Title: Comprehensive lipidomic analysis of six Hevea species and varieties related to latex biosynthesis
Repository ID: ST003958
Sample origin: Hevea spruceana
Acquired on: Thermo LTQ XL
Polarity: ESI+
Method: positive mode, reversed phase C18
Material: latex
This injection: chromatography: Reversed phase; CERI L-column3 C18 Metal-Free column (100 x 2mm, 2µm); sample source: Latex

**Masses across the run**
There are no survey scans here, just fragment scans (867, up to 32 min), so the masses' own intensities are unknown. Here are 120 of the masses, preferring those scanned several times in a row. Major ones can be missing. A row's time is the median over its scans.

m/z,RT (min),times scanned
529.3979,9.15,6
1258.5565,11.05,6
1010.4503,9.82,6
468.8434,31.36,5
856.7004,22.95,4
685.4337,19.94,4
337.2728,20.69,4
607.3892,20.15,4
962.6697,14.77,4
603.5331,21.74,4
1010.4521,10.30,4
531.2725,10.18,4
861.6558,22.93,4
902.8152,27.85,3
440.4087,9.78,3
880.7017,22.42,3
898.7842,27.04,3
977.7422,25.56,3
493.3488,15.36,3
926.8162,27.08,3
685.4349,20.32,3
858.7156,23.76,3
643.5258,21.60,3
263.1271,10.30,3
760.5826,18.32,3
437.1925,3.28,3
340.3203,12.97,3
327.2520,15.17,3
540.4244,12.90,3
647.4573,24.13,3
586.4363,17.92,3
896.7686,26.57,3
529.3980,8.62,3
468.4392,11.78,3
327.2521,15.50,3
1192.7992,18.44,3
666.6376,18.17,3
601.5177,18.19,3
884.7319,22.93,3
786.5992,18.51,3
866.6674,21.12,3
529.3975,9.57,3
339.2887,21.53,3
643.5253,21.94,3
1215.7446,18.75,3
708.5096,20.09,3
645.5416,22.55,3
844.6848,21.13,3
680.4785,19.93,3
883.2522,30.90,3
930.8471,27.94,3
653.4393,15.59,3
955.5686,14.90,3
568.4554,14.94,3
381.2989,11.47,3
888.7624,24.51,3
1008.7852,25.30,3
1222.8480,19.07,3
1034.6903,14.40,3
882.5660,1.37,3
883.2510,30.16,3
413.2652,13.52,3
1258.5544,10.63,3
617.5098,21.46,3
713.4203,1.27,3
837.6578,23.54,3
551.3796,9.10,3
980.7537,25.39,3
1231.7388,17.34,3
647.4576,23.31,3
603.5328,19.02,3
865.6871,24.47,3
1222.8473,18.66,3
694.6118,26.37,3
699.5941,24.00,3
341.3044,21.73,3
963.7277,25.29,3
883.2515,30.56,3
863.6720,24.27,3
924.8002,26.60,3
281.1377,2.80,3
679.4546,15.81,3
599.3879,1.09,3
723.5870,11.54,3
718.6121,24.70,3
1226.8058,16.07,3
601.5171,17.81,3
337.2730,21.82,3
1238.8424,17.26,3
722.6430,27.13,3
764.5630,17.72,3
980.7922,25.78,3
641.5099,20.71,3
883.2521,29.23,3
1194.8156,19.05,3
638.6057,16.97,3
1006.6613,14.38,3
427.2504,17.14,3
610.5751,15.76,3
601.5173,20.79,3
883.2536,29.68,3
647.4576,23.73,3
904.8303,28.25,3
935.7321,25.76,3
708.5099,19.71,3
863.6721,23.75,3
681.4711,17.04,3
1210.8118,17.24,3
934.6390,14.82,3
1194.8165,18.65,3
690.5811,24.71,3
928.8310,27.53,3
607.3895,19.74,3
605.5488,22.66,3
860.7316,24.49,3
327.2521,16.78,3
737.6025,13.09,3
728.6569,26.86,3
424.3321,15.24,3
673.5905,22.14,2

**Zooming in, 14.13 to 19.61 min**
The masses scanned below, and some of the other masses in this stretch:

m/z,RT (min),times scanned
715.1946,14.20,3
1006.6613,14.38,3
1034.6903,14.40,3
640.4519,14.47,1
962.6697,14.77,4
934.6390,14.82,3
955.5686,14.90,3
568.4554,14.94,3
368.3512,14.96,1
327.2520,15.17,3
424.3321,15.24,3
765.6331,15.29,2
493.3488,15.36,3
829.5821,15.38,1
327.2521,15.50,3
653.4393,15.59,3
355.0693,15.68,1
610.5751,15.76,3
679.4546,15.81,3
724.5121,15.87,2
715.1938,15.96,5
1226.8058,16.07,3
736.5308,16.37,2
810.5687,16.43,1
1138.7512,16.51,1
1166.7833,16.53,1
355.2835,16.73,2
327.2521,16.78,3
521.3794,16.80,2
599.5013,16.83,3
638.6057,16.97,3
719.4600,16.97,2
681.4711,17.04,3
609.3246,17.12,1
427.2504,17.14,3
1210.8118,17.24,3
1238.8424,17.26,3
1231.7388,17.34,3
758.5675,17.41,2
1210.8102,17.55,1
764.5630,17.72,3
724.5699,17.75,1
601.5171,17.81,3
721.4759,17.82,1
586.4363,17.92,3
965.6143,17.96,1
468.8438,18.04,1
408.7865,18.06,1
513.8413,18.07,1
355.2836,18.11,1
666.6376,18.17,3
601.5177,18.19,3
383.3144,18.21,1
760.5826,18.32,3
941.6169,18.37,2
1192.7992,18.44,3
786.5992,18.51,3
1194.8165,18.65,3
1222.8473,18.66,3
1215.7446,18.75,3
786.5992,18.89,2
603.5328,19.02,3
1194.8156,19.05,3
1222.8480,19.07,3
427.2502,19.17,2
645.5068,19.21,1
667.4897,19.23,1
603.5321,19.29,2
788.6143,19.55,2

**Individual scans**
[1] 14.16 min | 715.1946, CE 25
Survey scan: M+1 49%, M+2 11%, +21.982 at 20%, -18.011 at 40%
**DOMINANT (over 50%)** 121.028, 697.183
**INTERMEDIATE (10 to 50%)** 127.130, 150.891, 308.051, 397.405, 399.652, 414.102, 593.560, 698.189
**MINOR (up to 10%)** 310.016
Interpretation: Tentative formulas, best first: C28H40KN2O17+ 0.89. Top candidate: [M+K]+ of C28H40N2O17. If C28H40KN2O17+: fragments: 697.183 C28H38KN2O16+, 414.102 C17H20NO11+, 310.016 C7H13KNO10+, 308.051 C12H15KNO6+, 121.028 C7H5O2+. Precursor loses H2O to 697.183.

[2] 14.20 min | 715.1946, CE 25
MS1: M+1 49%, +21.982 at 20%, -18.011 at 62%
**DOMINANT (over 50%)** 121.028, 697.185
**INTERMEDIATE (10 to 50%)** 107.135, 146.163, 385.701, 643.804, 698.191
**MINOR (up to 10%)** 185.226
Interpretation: Tentative formulas, best first: C33H35N2O16+ 0.15.

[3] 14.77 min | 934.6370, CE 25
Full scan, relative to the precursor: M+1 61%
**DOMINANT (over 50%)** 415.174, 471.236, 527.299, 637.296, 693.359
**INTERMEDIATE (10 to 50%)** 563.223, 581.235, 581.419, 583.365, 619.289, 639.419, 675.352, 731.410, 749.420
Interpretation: Tentatively CC(C)(C)c1cc(CCC(=O)OCC(CO)(COC(=O)CCc2cc(C(C)(C)C)c(O)c(C(C)(C)C)c2)COC(=O)CCc2cc(C(C)(C)C)c(O)c(C(C)(C)C)c2)cc(C(C)(C)C)c1O (C56H84O10, [M+NH4]+). Confidence 0.65.
Candidates for C56H84O10 [M+NH4]+, with the chance of each: CC(C)(C)c1cc(CCC(=O)OCC(CO)(COC(=O)CCc2cc(C(C)(C)C)c(O)c(C(C)(C)C)c2)COC(=O)CCc2cc(C(C)(C)C)c(O)c(C(C)(C)C)c2)cc(C(C)(C)C)c1O 0.65; something else 0.35
Assigned peaks: m/z 749.420 C44H61O10+ loss of C12H27N; m/z 693.359 C40H53O10+; m/z 637.296 C36H45O10+; m/z 581.419 C37H57O5+; m/z 581.235 C32H37O10+; m/z 527.299 C31H43O7+; m/z 471.236 C27H35O7+; m/z 415.174 C23H27O7+

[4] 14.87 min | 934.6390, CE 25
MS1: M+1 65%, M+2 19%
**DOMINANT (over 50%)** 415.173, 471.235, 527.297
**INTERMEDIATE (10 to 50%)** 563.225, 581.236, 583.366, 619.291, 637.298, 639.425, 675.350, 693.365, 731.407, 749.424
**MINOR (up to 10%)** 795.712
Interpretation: Tentatively CC(C)(C)c1cc(CCC(=O)OCC(CO)(COC(=O)CCc2cc(C(C)(C)C)c(O)c(C(C)(C)C)c2)COC(=O)CCc2cc(C(C)(C)C)c(O)c(C(C)(C)C)c2)cc(C(C)(C)C)c1O (C56H84O10, [M+NH4]+). Confidence 0.66.
Candidates for C56H84O10 [M+NH4]+, with the chance of each: CC(C)(C)c1cc(CCC(=O)OCC(CO)(COC(=O)CCc2cc(C(C)(C)C)c(O)c(C(C)(C)C)c2)COC(=O)CCc2cc(C(C)(C)C)c(O)c(C(C)(C)C)c2)cc(C(C)(C)C)c1O 0.66; something else 0.34
Assigned peaks: m/z 749.424 C44H61O10+ loss of C12H27N; m/z 639.425 C42H57NO4+•; m/z 637.298 C36H45O10+; m/z 581.236 C32H37O10+; m/z 527.297 C31H43O7+; m/z 471.235 C27H35O7+; m/z 415.173 C23H27O7+

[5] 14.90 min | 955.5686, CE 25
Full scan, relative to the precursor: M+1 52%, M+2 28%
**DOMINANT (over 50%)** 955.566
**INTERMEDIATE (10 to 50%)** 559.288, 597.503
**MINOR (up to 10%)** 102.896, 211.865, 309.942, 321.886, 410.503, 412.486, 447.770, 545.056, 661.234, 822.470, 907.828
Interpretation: Ion formula probably C56H84KO10+. This ion alone may not settle the call.

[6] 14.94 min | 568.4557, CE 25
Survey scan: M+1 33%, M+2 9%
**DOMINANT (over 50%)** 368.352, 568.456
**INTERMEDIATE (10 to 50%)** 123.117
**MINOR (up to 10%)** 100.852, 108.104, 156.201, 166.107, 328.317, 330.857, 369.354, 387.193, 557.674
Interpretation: Unassigned.

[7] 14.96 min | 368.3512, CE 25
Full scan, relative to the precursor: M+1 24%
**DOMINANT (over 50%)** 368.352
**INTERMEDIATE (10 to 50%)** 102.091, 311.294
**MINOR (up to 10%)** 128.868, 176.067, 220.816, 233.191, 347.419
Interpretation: Ion formula probably C23H46NO2+. Confidence 0.71.
Assigned peaks: m/z 368.352 precursor; m/z 311.294 C20H39O2+ loss of C3H7N; m/z 102.091 C5H12NO+

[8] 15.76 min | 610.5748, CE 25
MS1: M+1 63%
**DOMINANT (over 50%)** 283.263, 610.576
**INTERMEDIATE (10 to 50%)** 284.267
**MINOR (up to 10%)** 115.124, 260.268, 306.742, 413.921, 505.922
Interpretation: Ion formula probably C38H76NO4+. A better scan would help confirm this.

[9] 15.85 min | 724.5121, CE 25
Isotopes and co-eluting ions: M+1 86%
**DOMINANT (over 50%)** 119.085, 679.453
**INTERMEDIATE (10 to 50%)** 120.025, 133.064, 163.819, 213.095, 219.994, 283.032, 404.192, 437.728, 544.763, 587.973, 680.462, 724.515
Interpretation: Precursor loses C2H7N to 679.453.

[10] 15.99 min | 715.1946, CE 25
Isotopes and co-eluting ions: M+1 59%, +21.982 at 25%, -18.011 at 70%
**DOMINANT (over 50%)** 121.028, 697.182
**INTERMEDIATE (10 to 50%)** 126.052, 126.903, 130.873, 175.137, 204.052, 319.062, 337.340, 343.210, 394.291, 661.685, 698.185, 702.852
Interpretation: Precursor loses H2O to 697.182.

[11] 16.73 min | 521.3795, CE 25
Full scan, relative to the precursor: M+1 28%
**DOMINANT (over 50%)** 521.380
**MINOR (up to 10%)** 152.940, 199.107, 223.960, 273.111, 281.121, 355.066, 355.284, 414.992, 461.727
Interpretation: Ion formula probably C29H54NaO6+. A better scan would help confirm this.

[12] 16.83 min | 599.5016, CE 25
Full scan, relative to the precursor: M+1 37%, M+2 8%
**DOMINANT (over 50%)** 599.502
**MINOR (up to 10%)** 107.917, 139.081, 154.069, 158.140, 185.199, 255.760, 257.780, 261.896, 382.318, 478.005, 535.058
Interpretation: Ion formula probably C39H67O4+. A better scan would help confirm this.

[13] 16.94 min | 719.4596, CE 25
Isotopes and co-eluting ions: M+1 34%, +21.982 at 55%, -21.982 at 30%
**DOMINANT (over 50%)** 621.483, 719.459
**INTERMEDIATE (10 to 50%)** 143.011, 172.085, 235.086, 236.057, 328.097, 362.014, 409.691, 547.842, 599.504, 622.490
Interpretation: Ion formula probably C39H69NaO8P+. A better scan would help confirm this. Confidence 0.70.
Assigned peaks: m/z 719.459 precursor; m/z 622.490 C39H67NaO4+•; m/z 621.483 C39H66NaO4+ loss of H3PO4; m/z 236.057 C10H14NaO3P+•; m/z 172.085 C10H13NaO+•

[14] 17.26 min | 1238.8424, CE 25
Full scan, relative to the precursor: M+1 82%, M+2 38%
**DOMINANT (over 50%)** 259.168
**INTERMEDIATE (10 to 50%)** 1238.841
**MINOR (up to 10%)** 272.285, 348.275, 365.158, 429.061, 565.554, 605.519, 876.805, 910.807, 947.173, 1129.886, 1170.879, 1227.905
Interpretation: Ion formula probably C63H113N11NaO12+. Confidence 0.57.
Assigned peaks: m/z 1238.841 precursor; m/z 259.168 C17H23O2+

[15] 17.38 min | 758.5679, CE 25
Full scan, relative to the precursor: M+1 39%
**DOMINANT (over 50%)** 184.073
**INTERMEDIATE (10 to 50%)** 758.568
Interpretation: [M+H]+ of PC 34:2, C42H80NO8P (rule-based lipid annotation).
Assigned peaks: m/z 758.568 precursor; m/z 184.073 C5H15NO4P+

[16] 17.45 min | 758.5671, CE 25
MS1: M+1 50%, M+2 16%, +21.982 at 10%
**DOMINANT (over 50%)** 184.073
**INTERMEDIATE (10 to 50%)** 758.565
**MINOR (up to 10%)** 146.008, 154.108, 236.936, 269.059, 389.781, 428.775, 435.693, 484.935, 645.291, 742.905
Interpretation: phosphatidylcholine; PC 34:2; C42H80NO8P; [M+H]+.
Assigned peaks: m/z 758.565 precursor; m/z 184.073 C5H15NO4P+

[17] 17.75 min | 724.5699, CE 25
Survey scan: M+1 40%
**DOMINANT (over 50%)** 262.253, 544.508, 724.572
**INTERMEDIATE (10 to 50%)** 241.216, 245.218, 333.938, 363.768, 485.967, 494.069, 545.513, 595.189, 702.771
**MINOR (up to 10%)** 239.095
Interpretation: Ion formula probably C42H78NO8+.

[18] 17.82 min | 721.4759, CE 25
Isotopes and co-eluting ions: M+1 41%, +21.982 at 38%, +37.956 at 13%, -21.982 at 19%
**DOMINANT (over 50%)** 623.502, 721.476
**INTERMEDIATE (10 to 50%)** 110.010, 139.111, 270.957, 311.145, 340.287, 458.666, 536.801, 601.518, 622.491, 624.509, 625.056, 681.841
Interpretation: Ion formula probably C39H71NaO8P+.

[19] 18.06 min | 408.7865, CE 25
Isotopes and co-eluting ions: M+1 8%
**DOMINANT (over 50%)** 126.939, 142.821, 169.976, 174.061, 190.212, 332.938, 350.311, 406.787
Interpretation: Likely inorganic or metal-containing ion. Confidence 0.65.

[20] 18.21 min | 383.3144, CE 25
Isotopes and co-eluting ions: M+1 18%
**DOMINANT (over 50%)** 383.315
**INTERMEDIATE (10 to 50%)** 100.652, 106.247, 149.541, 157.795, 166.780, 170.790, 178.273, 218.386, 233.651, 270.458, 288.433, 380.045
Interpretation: Ion formula probably C23H43O4+. A better scan would help confirm this. Much of the strong signal is not assigned to this ion.

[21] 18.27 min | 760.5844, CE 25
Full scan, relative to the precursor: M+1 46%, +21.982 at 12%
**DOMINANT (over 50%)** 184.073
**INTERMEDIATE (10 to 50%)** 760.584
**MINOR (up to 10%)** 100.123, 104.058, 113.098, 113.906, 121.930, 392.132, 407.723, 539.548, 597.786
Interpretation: [M+H]+ of PC 34:1, C42H82NO8P (rule-based lipid annotation).
Assigned peaks: m/z 760.584 precursor; m/z 184.073 C5H15NO4P+

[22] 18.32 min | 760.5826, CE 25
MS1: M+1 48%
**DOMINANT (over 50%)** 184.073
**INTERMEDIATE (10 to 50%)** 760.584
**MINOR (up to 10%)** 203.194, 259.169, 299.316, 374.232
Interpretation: PC 34:1, C42H82NO8P, [M+H]+; phosphatidylcholine by its class-specific fragments.
Assigned peaks: m/z 760.584 precursor; m/z 184.073 C5H15NO4P+

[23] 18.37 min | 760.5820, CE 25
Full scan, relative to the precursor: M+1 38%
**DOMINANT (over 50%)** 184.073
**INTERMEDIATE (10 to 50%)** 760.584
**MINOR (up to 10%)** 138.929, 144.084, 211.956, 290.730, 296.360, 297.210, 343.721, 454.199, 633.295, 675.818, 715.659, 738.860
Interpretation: Lipid: PC 34:1 (C42H82NO8P, [M+H]+).
Assigned peaks: m/z 760.584 precursor; m/z 184.073 C5H15NO4P+

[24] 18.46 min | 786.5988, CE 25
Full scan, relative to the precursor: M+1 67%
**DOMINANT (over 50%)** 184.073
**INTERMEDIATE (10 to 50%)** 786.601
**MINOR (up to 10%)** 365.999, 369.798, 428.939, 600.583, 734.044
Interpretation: phosphatidylcholine; PC 36:2; C44H84NO8P; [M+H]+.
Assigned peaks: m/z 786.601 precursor; m/z 184.073 C5H15NO4P+

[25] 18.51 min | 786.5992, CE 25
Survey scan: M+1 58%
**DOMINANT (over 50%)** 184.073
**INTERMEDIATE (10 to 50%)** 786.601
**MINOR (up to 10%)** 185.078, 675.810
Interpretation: PC 36:2, C44H84NO8P, [M+H]+; phosphatidylcholine by its class-specific fragments.
Assigned peaks: m/z 786.601 precursor; m/z 184.073 C5H15NO4P+

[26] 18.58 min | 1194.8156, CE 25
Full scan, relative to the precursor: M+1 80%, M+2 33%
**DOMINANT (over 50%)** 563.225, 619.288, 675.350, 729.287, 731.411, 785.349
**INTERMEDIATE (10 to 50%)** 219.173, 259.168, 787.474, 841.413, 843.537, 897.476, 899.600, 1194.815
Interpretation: [M+NH4]+ of C73H108O12: Antioxidant 1010, CC(C)(C)c1cc(CCC(=O)OCC(COC(=O)CCc2cc(C(C)(C)C)c(O)c(C(C)(C)C)c2)(COC(=O)CCc2cc(C(C)(C)C)c(O)c(C(C)(C)C)c2)COC(=O)CCc2cc(C(C)(C)C)c(O)c(C(C)(C)C)c2)cc(C(C)(C)C)c1O. Confidence 0.94.
Assigned peaks: m/z 1194.815 precursor; m/z 899.600 C56H83O9+; m/z 897.476 C53H69O12+; m/z 843.537 C52H75O9+; m/z 841.413 C49H61O12+; m/z 787.474 C48H67O9+; m/z 785.349 C45H53O12+; m/z 731.411 C44H59O9+; m/z 729.287 C41H45O12+; m/z 675.350 C40H51O9+; m/z 259.168 C17H23O2+; m/z 219.173 C15H23O+

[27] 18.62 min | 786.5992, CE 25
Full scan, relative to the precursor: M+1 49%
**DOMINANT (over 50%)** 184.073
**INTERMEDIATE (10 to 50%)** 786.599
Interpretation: Level 3: PC 36:2 | C44H84NO8P | [M+H]+.
Assigned peaks: m/z 786.599 precursor; m/z 184.073 C5H15NO4P+

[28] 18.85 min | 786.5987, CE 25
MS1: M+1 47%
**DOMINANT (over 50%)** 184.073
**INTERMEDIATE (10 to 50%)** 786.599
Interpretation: Level 3: PC 36:2 | C44H84NO8P | [M+H]+.
Assigned peaks: m/z 786.599 precursor; m/z 184.073 C5H15NO4P+

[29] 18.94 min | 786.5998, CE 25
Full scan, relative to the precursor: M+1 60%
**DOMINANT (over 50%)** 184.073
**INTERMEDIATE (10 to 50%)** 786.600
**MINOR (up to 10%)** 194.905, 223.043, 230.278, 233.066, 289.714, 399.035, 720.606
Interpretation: Fragments are those of a phosphatidylcholine. Mass fits PC 36:2, C44H84NO8P, as [M+H]+. Only the total of carbons and double bonds is known.
Assigned peaks: m/z 786.600 precursor; m/z 184.073 C5H15NO4P+

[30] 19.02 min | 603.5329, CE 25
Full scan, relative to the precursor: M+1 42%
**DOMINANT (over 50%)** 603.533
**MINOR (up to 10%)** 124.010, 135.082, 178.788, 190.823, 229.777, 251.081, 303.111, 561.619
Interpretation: Ion formula probably C39H71O4+. A better scan would help confirm this.

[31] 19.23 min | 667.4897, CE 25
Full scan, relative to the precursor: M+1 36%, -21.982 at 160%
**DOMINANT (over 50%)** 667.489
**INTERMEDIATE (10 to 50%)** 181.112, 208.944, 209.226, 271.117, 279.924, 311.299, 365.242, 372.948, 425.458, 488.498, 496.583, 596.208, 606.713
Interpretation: Ion formula probably C40H68NaO6+. This ion alone may not settle the call.

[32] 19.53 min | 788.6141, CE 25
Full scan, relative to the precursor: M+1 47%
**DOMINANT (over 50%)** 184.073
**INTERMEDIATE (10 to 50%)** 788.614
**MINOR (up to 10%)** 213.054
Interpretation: [M+H]+ of PC 36:1, C44H86NO8P (rule-based lipid annotation).
Assigned peaks: m/z 788.614 precursor; m/z 184.073 C5H15NO4P+

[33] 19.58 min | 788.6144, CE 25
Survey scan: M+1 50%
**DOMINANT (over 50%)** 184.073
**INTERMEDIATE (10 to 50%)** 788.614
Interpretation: Ion C44H87NO8P+, likely [M+H]+ of C44H86NO8P; structure open. Confidence 0.95.
Assigned peaks: m/z 788.614 precursor; m/z 184.073 C5H15NO4P+

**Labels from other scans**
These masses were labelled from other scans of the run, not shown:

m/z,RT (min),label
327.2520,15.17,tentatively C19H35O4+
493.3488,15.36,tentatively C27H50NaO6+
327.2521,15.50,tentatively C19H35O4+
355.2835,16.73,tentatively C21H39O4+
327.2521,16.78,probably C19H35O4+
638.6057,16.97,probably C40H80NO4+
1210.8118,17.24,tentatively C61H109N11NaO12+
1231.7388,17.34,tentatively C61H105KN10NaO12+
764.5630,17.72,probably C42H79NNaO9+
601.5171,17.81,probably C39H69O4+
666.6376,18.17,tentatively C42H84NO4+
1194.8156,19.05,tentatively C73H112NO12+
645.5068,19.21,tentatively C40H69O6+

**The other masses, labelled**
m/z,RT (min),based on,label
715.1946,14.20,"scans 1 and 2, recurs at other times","no label (perhaps background, or a peak's tail)"
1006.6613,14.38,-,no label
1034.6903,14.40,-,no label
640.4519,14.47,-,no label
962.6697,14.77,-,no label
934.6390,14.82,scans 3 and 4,"tentatively CC(C)(C)c1cc(CCC(=O)OCC(CO)(COC(=O)CCc2cc(C(C)(C)C)c(O)c(C(C)(C)C)c2)COC(=O)CCc2cc(C(C)(C)C)c(O)c(C(C)(C)C)c2)cc(C(C)(C)C)c1O, C56H84O10 [M+NH4]+, usually a lab contaminant"
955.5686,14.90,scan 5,tentatively C56H84KO10+
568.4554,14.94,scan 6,no label
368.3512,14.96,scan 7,tentatively C23H46NO2+
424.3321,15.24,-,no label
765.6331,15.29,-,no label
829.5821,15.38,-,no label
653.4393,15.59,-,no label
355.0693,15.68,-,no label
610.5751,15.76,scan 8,tentatively C38H76NO4+
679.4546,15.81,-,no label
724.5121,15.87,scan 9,no label
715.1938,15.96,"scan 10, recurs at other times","no label (perhaps background, or a peak's tail)"
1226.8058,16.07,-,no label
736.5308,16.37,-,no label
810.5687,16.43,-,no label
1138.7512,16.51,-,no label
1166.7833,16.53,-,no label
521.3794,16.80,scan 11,tentatively C29H54NaO6+
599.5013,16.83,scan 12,tentatively C39H67O4+
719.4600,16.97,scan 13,tentatively C39H69NaO8P+
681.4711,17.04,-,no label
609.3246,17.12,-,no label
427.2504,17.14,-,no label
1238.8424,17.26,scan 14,tentatively C63H113N11NaO12+
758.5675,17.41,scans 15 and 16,"PC 34:2, C42H80NO8P [M+H]+"
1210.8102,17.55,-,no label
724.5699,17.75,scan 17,tentatively C42H78NO8+
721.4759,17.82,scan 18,tentatively C39H71NaO8P+
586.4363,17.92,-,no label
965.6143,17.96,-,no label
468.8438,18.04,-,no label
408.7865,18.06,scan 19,probably an inorganic or metal-containing ion
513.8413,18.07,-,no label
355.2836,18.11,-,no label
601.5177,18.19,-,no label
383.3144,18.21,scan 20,tentatively C23H43O4+ (the spectrum may be mixed)
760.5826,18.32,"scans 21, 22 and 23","PC 34:1, C42H82NO8P [M+H]+"
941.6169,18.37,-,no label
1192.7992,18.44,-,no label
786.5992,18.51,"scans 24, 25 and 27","PC 36:2, C44H84NO8P [M+H]+"
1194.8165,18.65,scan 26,"Antioxidant 1010, C73H108O12 [M+NH4]+, usually a lab contaminant"
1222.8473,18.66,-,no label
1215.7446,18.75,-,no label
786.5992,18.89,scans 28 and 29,"PC 36:2, C44H84NO8P [M+H]+"
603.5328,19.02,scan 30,tentatively C39H71O4+
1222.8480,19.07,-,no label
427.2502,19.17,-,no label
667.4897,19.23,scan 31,tentatively C40H68NaO6+
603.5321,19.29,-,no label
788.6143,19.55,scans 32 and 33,"PC 36:1, C44H86NO8P [M+H]+"